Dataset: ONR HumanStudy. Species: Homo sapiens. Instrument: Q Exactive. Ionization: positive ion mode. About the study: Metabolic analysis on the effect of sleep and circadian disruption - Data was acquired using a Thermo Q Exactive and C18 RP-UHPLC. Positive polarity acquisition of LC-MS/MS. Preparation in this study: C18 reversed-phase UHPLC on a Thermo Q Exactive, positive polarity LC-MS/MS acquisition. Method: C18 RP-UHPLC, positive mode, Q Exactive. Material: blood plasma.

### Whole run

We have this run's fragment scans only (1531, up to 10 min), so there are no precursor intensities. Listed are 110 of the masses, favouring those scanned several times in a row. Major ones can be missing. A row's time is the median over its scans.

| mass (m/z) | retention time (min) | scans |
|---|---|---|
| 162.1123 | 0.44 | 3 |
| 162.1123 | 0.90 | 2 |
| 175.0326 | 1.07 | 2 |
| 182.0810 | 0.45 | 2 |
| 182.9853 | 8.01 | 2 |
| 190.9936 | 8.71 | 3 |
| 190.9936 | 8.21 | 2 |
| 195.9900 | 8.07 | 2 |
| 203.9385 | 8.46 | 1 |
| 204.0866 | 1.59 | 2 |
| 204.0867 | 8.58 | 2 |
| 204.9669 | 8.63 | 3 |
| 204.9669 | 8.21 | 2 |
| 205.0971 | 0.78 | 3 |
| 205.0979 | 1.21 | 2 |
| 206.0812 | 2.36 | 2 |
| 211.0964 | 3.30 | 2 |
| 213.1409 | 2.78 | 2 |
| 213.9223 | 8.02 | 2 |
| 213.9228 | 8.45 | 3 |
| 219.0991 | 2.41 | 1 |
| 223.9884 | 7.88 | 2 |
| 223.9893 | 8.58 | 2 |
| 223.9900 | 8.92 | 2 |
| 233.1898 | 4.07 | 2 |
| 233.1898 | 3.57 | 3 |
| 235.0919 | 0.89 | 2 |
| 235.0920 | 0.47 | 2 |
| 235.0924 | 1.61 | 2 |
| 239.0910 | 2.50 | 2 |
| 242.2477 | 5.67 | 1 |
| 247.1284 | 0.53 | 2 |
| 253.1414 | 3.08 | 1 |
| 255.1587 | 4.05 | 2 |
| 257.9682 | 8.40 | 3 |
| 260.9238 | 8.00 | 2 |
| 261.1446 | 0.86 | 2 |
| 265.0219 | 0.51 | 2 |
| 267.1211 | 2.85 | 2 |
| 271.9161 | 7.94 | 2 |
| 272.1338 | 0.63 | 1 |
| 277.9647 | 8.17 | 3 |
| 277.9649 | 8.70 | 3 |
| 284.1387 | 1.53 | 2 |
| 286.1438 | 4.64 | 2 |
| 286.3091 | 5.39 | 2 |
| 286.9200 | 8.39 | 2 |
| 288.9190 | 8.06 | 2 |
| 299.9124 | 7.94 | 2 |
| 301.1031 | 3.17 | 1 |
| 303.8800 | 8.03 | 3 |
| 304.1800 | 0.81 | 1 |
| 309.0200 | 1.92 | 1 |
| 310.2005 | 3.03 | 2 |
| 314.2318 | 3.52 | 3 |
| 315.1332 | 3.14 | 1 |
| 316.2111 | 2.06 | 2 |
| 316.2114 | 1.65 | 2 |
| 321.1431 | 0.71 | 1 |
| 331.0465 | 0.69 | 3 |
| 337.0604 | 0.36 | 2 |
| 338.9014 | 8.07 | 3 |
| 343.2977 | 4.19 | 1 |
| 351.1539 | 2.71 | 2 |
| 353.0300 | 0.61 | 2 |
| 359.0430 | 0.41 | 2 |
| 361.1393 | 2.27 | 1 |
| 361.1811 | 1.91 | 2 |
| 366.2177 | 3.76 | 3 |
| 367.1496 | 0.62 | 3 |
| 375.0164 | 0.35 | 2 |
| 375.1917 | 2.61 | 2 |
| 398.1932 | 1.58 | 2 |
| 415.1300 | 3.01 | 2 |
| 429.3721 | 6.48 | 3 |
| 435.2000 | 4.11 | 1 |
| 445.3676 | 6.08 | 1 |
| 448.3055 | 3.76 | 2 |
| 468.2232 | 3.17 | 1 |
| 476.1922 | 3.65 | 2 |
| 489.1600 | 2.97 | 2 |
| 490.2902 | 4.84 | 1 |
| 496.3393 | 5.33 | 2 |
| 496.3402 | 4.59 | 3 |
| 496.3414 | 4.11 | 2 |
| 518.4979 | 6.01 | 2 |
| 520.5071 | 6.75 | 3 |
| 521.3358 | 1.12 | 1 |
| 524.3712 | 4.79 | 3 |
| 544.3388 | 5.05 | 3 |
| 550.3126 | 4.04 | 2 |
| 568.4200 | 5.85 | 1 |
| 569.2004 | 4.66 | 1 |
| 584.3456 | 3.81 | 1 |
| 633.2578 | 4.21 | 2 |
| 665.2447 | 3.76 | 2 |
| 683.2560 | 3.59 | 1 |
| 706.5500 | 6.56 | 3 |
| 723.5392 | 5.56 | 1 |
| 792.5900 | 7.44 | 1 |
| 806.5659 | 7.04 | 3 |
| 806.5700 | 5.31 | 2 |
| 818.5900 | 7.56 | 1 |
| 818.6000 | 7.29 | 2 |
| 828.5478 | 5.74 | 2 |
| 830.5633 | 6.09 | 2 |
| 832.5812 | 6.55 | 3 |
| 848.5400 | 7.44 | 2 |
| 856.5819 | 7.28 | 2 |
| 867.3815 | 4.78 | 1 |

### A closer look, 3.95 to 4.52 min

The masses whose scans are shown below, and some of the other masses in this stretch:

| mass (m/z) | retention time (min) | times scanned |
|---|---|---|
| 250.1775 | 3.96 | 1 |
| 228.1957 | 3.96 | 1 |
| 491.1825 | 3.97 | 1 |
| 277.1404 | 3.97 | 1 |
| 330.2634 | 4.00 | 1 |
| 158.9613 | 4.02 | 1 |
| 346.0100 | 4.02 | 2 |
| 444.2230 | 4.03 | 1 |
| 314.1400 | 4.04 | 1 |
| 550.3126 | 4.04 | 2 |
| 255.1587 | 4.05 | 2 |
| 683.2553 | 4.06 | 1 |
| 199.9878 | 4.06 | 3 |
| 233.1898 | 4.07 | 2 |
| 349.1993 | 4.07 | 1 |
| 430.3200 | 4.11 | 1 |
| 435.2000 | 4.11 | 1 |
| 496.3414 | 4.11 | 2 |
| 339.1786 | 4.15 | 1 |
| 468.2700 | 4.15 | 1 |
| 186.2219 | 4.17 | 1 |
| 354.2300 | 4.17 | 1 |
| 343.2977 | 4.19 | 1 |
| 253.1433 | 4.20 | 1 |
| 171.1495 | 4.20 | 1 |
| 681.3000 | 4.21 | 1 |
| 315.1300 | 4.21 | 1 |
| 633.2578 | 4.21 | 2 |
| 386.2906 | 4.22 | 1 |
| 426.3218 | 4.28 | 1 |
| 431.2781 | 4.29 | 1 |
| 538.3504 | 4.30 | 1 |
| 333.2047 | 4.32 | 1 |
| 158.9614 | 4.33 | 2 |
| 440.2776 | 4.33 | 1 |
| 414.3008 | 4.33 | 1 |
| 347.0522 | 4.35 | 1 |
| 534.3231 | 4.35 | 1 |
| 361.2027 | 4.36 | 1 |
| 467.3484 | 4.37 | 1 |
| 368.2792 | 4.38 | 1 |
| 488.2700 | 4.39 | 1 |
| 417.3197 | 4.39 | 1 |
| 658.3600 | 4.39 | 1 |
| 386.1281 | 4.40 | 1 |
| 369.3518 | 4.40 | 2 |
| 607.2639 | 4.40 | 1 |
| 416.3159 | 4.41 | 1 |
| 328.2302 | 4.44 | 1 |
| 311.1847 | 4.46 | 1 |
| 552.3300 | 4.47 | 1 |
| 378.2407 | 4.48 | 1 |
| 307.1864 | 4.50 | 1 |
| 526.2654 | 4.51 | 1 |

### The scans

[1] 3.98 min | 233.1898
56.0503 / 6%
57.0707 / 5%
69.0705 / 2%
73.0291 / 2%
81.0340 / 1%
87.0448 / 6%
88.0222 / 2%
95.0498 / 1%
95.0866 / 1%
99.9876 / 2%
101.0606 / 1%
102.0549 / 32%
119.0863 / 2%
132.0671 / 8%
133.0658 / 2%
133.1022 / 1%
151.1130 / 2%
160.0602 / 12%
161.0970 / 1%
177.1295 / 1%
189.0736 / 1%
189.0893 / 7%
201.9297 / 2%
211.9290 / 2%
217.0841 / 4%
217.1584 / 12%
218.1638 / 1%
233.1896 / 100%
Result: Tentative composition C16H25O+. This spectrum alone may not be enough to confirm it.

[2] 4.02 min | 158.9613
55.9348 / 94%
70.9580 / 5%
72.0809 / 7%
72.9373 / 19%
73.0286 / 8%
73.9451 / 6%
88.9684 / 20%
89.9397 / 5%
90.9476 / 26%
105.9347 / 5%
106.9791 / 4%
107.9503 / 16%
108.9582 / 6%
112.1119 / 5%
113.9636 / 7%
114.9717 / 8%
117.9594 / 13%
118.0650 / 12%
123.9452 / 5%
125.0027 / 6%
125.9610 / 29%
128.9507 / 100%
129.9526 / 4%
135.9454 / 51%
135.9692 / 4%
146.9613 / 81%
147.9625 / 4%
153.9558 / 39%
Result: Likely salt cluster ion. Estimated probability 0.80.

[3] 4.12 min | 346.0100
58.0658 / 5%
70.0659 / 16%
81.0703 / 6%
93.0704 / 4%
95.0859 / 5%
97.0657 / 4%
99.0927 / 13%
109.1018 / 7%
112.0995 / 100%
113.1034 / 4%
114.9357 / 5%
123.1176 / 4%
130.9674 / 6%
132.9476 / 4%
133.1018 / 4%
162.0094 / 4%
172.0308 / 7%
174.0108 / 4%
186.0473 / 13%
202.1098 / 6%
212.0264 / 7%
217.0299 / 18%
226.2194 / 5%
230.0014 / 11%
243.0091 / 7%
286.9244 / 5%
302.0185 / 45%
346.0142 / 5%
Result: Likely iron adduct ion: FeC10H14N2O8+. A better scan would help confirm this. Estimated probability 0.65.

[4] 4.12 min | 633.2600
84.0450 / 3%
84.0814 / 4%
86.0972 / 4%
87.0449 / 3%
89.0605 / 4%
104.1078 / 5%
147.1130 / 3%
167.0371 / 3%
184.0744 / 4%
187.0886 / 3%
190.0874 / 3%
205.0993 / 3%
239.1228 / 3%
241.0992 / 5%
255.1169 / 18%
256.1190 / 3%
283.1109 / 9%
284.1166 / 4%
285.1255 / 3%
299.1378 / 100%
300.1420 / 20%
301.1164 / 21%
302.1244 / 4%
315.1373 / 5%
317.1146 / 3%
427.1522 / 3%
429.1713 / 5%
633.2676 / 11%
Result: Tentative composition C33H37N4O9+. Estimated probability 0.66.
Fragment ions: 429.1713 = C27H25O5+ | 315.1373 = C22H19O2+ | 302.1244 = C13H20NO7+ | 301.1164 = C16H17N2O4+ | 299.1378 = C17H19N2O3+ | 283.1109 = C21H15O+ | 255.1169 = C20H15+ | 104.1078 = C5H14NO+ | 84.0814 = C5H10N+

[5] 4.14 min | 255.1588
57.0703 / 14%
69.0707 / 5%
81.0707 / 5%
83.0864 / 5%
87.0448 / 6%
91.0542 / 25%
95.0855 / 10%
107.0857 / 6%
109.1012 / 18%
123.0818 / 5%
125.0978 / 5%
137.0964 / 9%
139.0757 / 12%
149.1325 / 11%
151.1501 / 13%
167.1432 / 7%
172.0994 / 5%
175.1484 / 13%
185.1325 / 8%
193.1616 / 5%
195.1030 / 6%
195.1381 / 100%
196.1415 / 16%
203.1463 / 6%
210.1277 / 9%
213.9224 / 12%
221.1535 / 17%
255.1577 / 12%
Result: C14H23O4+; most likely C14H22O4 as [M+H]+. No structure assigned. Estimated probability 0.84.
Fragment ions: 255.1577 = precursor | 195.1381 = C12H19O2+ (C2H4O2 lost) | 175.1484 = C13H19+ (CH4O4 lost) | 167.1432 = C11H19O+ (C3H4O3 lost) | 149.1325 = C11H17+ (C3H6O4 lost) | 139.0757 = C8H11O2+ (C6H12O2 lost) | 137.0964 = C9H13O+ (C5H10O3 lost) | 109.1012 = C8H13+ (C6H10O4 lost) | 107.0857 = C8H11+ (C6H12O4 lost) | 95.0855 = C7H11+ (C7H12O4 lost) | 91.0542 = C7H7+ (C7H16O4 lost) | 87.0448 = C4H7O2+ (C10H16O2 lost) | 83.0864 = C6H11+ (C8H12O4 lost) | 81.0707 = C6H9+ (C8H14O4 lost) | 69.0707 = C5H9+ (C9H14O4 lost) | 57.0703 = C4H9+ (C10H14O4 lost)

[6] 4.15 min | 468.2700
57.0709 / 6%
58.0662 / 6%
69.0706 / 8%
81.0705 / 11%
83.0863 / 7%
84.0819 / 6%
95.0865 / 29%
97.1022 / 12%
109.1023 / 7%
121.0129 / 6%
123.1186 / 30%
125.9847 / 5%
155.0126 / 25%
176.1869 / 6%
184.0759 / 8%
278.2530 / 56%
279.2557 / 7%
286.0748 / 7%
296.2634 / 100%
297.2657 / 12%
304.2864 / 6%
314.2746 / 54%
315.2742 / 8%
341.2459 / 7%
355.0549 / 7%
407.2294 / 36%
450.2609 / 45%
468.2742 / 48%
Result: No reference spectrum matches. No formula scored well. Precursor loses H2O to 450.2609. Fragments with one fitting formula: 83.0863 C6H11+, 81.0705 C6H9+, 69.0706 C5H9+.

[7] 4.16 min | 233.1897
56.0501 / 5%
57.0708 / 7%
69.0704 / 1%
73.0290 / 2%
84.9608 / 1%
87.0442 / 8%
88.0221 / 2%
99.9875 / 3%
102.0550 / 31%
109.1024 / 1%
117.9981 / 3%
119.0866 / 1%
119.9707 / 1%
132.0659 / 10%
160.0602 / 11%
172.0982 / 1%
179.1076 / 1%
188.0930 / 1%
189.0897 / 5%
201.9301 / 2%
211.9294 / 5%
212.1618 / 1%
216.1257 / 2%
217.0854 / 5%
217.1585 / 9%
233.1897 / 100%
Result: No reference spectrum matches. No formula scored well. Fragments with one fitting formula: 57.0708 C4H9+.

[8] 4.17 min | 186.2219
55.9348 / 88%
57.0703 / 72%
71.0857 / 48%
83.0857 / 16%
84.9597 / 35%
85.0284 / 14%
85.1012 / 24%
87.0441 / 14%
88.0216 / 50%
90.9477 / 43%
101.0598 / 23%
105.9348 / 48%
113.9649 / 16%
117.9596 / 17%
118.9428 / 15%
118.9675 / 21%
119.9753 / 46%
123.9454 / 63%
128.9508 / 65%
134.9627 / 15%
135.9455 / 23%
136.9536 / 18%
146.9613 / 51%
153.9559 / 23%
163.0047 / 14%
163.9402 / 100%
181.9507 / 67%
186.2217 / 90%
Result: The ion is C12H28N+. A better scan would help confirm this. Some main peaks are unassigned, so the spectrum may be mixed.

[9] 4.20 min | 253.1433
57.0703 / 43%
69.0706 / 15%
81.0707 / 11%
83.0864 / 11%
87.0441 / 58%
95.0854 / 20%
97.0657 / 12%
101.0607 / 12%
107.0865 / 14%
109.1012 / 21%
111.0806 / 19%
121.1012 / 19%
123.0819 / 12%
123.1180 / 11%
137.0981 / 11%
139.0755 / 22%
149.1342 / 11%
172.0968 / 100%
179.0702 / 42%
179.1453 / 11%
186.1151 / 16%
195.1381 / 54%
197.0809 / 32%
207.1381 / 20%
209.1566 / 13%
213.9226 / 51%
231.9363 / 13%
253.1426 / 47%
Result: C14H21O4+; most likely C14H20O4 as [M+H]+. No structure assigned. A better scan would help confirm this. Estimated probability 0.76.
Fragment ions: 253.1426 = precursor | 207.1381 = C13H19O2+ (CH2O2 lost) | 197.0809 = C10H13O4+ (C4H8 lost) | 195.1381 = C12H19O2+ (C2H2O2 lost) | 179.0702 = C10H11O3+ (C4H10O lost) | 139.0755 = C8H11O2+ (C6H10O2 lost) | 121.1012 = C9H13+ (C5H8O4 lost) | 111.0806 = C7H11O+ (C7H10O3 lost) | 109.1012 = C8H13+ (C6H8O4 lost) | 97.0657 = C6H9O+ (C8H12O3 lost) | 95.0854 = C7H11+ (C7H10O4 lost) | 87.0441 = C4H7O2+ (C10H14O2 lost) | 83.0864 = C6H11+ (C8H10O4 lost) | 81.0707 = C6H9+ (C8H12O4 lost) | 69.0706 = C5H9+ (C9H12O4 lost) | 57.0703 = C4H9+ (C10H12O4 lost)

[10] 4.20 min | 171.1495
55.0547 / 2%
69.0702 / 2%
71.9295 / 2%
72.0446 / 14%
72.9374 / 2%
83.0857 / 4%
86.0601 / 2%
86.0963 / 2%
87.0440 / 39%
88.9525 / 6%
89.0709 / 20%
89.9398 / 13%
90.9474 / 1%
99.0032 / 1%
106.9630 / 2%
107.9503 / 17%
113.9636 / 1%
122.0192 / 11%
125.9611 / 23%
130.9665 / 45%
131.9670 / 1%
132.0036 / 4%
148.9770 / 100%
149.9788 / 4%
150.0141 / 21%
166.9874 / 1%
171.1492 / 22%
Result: Tentative composition C9H19N2O+. Some main peaks are unassigned, so the spectrum may be mixed.

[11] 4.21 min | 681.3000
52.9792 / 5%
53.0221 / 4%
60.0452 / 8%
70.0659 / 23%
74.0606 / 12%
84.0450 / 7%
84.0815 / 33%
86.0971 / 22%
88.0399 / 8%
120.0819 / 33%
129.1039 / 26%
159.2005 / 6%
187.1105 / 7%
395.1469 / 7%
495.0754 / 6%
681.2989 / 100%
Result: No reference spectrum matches. No formula scored well. Fragments with one fitting formula: 88.0399 C3H6NO2+, 86.0971 C5H12N+, 84.0815 C5H10N+, 84.0450 C4H6NO+, 74.0606 C3H8NO+, 70.0659 C4H8N+, 60.0452 C2H6NO+.

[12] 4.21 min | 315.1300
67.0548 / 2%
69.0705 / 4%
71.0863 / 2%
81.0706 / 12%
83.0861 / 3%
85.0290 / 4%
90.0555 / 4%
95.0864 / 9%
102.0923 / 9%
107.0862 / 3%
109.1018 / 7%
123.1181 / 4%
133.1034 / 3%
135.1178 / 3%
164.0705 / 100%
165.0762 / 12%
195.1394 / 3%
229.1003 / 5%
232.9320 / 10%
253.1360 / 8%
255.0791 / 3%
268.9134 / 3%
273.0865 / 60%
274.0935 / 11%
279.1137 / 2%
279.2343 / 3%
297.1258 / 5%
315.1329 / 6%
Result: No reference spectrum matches. No formula scored well. Fragments with one fitting formula: 109.1018 C8H13+, 95.0864 C7H11+, 81.0706 C6H9+.

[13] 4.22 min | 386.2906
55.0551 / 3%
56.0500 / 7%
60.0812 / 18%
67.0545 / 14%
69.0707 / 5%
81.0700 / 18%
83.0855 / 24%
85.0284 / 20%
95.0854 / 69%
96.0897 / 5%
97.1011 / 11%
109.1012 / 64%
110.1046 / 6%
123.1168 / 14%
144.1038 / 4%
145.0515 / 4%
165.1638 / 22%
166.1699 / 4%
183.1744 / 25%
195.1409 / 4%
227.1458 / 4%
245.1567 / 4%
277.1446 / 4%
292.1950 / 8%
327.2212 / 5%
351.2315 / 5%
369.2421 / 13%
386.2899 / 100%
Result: C21H40NO5+; most likely C21H39NO5 as [M+H]+. No structure assigned. Estimated probability 0.82.
Fragment ions: 386.2899 = precursor | 183.1744 = C12H23O+ | 165.1638 = C12H21+ | 123.1168 = C9H15+ | 109.1012 = C8H13+ | 97.1011 = C7H13+ | 95.0854 = C7H11+ | 85.0284 = C4H5O2+ | 83.0855 = C6H11+ | 81.0700 = C6H9+ | 69.0707 = C5H9+ | 67.0545 = C5H7+ | 60.0812 = C3H10N+ | 56.0500 = C3H6N+ | 55.0551 = C4H7+

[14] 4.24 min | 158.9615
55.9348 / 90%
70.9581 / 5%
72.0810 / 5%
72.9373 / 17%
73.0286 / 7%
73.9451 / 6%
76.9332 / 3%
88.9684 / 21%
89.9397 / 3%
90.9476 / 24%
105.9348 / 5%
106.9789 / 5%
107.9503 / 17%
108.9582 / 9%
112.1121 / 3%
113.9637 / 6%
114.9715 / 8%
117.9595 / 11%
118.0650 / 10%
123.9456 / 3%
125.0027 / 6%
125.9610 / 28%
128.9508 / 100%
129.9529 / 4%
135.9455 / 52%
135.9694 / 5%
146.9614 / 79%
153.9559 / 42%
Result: Likely salt cluster ion. Estimated probability 0.80.

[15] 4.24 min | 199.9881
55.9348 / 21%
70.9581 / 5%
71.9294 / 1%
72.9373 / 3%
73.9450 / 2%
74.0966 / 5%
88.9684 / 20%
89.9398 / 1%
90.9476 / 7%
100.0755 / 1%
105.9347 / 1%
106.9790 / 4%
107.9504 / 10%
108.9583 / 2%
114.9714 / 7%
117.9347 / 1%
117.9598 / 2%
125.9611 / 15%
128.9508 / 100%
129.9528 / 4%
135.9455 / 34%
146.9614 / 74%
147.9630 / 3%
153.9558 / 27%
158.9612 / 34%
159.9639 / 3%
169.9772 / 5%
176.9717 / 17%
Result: Likely inorganic or metal-containing ion. Estimated probability 0.80.

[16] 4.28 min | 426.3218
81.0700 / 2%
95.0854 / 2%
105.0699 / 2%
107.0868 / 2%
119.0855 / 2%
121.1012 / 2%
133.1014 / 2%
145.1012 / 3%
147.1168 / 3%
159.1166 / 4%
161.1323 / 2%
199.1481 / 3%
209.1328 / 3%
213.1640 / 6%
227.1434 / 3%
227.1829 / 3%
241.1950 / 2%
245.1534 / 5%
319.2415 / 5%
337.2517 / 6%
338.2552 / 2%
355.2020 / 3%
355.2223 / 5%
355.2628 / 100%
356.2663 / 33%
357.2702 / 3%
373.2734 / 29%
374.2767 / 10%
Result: Level 2: cholic acid | C24H40O5 | [M+NH4]+ | CC(CCC(=O)O)C1CCC2C3C(O)CC4CC(O)CCC4(C)C3CC(O)C12C. (Lipids and lipid-like molecules / Steroids and steroid derivatives).
Fragment ions: 373.2734 = C24H37O3+ (2 H2O + NH3 lost) | 355.2628 = C24H35O2+ | 337.2517 = C24H33O+ | 227.1434 = C16H19O+ | 213.1640 = C16H21+ | 209.1328 = C16H17+ | 199.1481 = C15H19+ | 161.1323 = C12H17+ | 159.1166 = C12H15+ | 147.1168 = C11H15+ | 145.1012 = C11H13+ | 133.1014 = C10H13+ | 121.1012 = C9H13+ | 119.0855 = C9H11+ | 105.0699 = C8H9+ | 95.0854 = C7H11+ | 81.0700 = C6H9+

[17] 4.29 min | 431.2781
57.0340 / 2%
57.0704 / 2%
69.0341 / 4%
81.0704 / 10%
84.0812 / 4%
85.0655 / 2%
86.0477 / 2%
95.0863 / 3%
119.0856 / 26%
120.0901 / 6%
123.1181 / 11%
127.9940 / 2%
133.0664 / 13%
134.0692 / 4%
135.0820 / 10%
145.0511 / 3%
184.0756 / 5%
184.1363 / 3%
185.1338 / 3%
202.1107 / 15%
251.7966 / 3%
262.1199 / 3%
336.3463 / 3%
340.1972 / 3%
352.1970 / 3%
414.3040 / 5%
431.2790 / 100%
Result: Appears at about the same time as scan 16, and together they fit one molecule, C24H40O5, as [M+NH4]+ there and [M+Na]+ here. Without that clue: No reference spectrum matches. No formula scored well. Fragments with one fitting formula: 119.0856 C9H11+, 95.0863 C7H11+, 85.0655 C5H9O+, 84.0812 C5H10N+, 81.0704 C6H9+, 69.0341 C4H5O+, 57.0704 C4H9+, 57.0340 C3H5O+.

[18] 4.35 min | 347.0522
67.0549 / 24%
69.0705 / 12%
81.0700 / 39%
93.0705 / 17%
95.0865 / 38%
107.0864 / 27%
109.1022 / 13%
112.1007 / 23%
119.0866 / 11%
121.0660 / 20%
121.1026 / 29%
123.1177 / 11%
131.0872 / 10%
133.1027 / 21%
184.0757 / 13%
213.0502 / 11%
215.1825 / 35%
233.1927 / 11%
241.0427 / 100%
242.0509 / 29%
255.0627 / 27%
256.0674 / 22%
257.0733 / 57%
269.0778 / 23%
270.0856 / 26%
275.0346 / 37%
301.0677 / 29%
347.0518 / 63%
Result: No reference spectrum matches. No formula scored well. Fragments with one fitting formula: 107.0864 C8H11+, 93.0705 C7H9+, 81.0700 C6H9+, 69.0705 C5H9+, 67.0549 C5H7+.

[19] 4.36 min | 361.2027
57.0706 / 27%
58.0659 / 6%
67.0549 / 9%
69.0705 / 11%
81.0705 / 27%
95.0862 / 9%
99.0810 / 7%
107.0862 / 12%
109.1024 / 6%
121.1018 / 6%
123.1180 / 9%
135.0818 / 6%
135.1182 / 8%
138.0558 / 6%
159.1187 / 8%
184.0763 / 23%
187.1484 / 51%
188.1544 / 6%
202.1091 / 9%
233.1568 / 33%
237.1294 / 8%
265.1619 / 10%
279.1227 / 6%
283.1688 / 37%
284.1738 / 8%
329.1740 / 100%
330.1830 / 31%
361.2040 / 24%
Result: Tentative composition C21H29O5+. Estimated probability 0.52.
Fragment ions: 361.2040 = precursor | 330.1830 = C20H26O4+• | 329.1740 = C20H25O4+ (CH4O lost) | 283.1688 = C19H23O2+ (C2H6O3 lost) | 279.1227 = C15H19O5+ (C6H10 lost) | 187.1484 = C14H19+ (C7H10O5 lost) | 121.1018 = C9H13+ | 107.0862 = C8H11+ | 99.0810 = C6H11O+ | 95.0862 = C7H11+ | 81.0705 = C6H9+ | 69.0705 = C5H9+ | 67.0549 = C5H7+ | 57.0706 = C4H9+

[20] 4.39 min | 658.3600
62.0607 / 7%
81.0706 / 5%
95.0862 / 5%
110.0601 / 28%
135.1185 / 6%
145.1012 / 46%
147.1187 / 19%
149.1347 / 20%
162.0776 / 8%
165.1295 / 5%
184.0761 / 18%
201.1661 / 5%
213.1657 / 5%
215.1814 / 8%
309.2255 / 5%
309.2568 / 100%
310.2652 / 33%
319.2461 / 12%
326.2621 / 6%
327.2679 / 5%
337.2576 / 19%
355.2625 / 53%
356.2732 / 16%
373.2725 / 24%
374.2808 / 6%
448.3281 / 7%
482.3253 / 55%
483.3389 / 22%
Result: C36H52NO10+; most likely C36H51NO10 as [M+H]+. No structure assigned. Estimated probability 0.76.
Fragment ions: 482.3253 = C30H44NO4+ (C6H8O6 lost) | 373.2725 = C24H37O3+ | 355.2625 = C24H35O2+ | 337.2576 = C17H37O6+ | 327.2679 = C23H35O+ | 319.2461 = C17H35O5+ | 310.2652 = C23H34+• | 309.2568 = C23H33+ | 309.2255 = C15H33O6+ | 184.0761 = C12H10NO+ | 145.1012 = C11H13+ | 110.0601 = C6H8NO+ | 95.0862 = C7H11+ | 81.0706 = C6H9+ | 62.0607 = C2H8NO+
Ranked candidates for C36H51NO10 [M+H]+: CC(CCC(=O)Nc1ccc(OC2OC(C(=O)O)C(O)C(O)C2O)cc1)C1CCC2C3CCC4CC(O)CCC4(C)C3CC(=O)C12C (in silico) (0.17) | something else (0.83)

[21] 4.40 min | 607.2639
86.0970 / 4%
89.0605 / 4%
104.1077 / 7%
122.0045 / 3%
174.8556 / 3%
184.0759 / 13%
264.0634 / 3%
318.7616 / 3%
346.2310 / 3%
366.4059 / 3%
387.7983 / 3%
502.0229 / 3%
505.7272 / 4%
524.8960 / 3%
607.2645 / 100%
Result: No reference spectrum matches. No formula scored well. Fragments with one fitting formula: 104.1077 C5H14NO+, 89.0605 C4H9O2+, 86.0970 C5H12N+.

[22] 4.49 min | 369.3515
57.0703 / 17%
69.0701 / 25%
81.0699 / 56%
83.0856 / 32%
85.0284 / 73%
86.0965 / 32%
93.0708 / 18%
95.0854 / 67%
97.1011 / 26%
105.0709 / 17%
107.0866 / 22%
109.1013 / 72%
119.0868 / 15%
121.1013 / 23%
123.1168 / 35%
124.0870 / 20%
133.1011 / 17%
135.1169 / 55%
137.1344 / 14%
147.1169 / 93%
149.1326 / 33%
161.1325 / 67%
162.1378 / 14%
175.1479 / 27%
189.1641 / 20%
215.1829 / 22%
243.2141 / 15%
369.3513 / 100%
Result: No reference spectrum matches. No formula scored well. Fragments with one fitting formula: 161.1325 C12H17+, 149.1326 C11H17+, 147.1169 C11H15+, 135.1169 C10H15+, 133.1011 C10H13+, 123.1168 C9H15+, 121.1013 C9H13+, 109.1013 C8H13+, 97.1011 C7H13+, 95.0854 C7H11+, 93.0708 C7H9+, 86.0965 C5H12N+, 85.0284 C4H5O2+, 83.0856 C6H11+, 81.0699 C6H9+, 69.0701 C5H9+, 57.0703 C4H9+.

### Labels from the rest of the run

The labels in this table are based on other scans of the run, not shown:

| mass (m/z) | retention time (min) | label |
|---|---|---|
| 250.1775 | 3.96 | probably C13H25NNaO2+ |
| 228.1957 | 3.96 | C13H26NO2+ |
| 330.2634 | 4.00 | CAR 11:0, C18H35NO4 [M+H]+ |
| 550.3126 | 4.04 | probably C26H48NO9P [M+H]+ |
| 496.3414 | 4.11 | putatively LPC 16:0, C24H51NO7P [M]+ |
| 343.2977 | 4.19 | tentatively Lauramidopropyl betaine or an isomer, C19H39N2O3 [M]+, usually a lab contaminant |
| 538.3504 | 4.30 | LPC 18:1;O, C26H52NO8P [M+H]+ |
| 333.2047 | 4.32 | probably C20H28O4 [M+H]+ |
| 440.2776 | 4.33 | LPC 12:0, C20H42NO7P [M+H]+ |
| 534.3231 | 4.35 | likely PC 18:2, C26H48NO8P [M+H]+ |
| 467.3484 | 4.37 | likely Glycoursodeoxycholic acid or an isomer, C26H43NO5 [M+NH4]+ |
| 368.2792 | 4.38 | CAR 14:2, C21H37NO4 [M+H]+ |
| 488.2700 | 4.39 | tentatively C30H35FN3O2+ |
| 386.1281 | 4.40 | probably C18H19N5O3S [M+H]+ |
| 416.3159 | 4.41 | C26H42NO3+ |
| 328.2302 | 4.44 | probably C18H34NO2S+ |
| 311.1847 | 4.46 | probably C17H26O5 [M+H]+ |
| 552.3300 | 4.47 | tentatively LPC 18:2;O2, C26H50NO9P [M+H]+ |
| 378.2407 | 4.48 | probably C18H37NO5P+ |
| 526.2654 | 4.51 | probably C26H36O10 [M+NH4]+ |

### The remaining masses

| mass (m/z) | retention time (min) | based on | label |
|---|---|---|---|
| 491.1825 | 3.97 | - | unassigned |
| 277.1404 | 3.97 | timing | probably [M+Na]+ of the molecule that gives 255.1587 (C14H22O4) |
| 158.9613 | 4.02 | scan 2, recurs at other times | probably a salt cluster ion (perhaps background, or a peak's tail) |
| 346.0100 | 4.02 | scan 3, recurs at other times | probably an iron adduct ion (perhaps background, or a peak's tail) |
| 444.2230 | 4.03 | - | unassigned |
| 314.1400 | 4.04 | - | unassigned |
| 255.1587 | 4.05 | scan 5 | probably C14H22O4 [M+H]+ |
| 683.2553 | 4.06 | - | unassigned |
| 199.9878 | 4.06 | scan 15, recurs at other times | probably an inorganic or metal-containing ion (perhaps background, or a peak's tail) |
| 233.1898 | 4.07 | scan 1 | tentatively C16H25O+ |
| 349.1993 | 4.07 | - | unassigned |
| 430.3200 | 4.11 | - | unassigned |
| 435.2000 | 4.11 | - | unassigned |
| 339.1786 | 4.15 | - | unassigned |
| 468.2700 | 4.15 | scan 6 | unassigned |
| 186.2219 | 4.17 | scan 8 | probably C12H28N+ (the spectrum may be mixed) |
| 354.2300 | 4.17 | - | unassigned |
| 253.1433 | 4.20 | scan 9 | probably C14H20O4 [M+H]+ |
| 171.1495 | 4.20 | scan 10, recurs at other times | tentatively C9H19N2O+ (the spectrum may be mixed) (perhaps background, or a peak's tail) |
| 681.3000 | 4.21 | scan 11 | unassigned |
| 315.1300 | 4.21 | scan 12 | unassigned |
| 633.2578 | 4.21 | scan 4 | tentatively C33H37N4O9+ |
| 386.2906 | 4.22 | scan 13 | probably C21H39NO5 [M+H]+ |
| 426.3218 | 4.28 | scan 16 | putatively cholic acid, C24H40O5 [M+NH4]+ |
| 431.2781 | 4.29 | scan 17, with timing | probably [M+Na]+ of the molecule that gives 426.3218 (putatively cholic acid) |
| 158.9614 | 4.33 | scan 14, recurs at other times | probably a salt cluster ion (perhaps background, or a peak's tail) |
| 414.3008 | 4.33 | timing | probably [M+H-2H2O]+ of the molecule that gives 467.3484 (likely Glycoursodeoxycholic acid or an isomer) |
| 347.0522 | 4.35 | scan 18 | unassigned |
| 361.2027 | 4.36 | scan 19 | tentatively C21H29O5+ |
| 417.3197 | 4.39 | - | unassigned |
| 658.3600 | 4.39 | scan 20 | probably C36H51NO10 [M+H]+ |
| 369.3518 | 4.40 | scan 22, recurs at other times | unassigned (perhaps background, or a peak's tail) |
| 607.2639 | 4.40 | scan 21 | unassigned |
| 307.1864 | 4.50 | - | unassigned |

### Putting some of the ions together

- At 4.05 min, 2 masses probably come from one molecule, C14H22O4: 255.1587 [M+H]+ and 277.1404 [M+Na]+.
- At 4.28 min, 2 masses probably come from one molecule, putatively cholic acid (C24H40O5): 426.3218 [M+NH4]+ and 431.2781 [M+Na]+.
- At 4.37 min, 2 masses probably come from one molecule, likely Glycoursodeoxycholic acid or an isomer (C26H43NO5): 467.3484 [M+NH4]+ and 414.3008 [M+H-2H2O]+.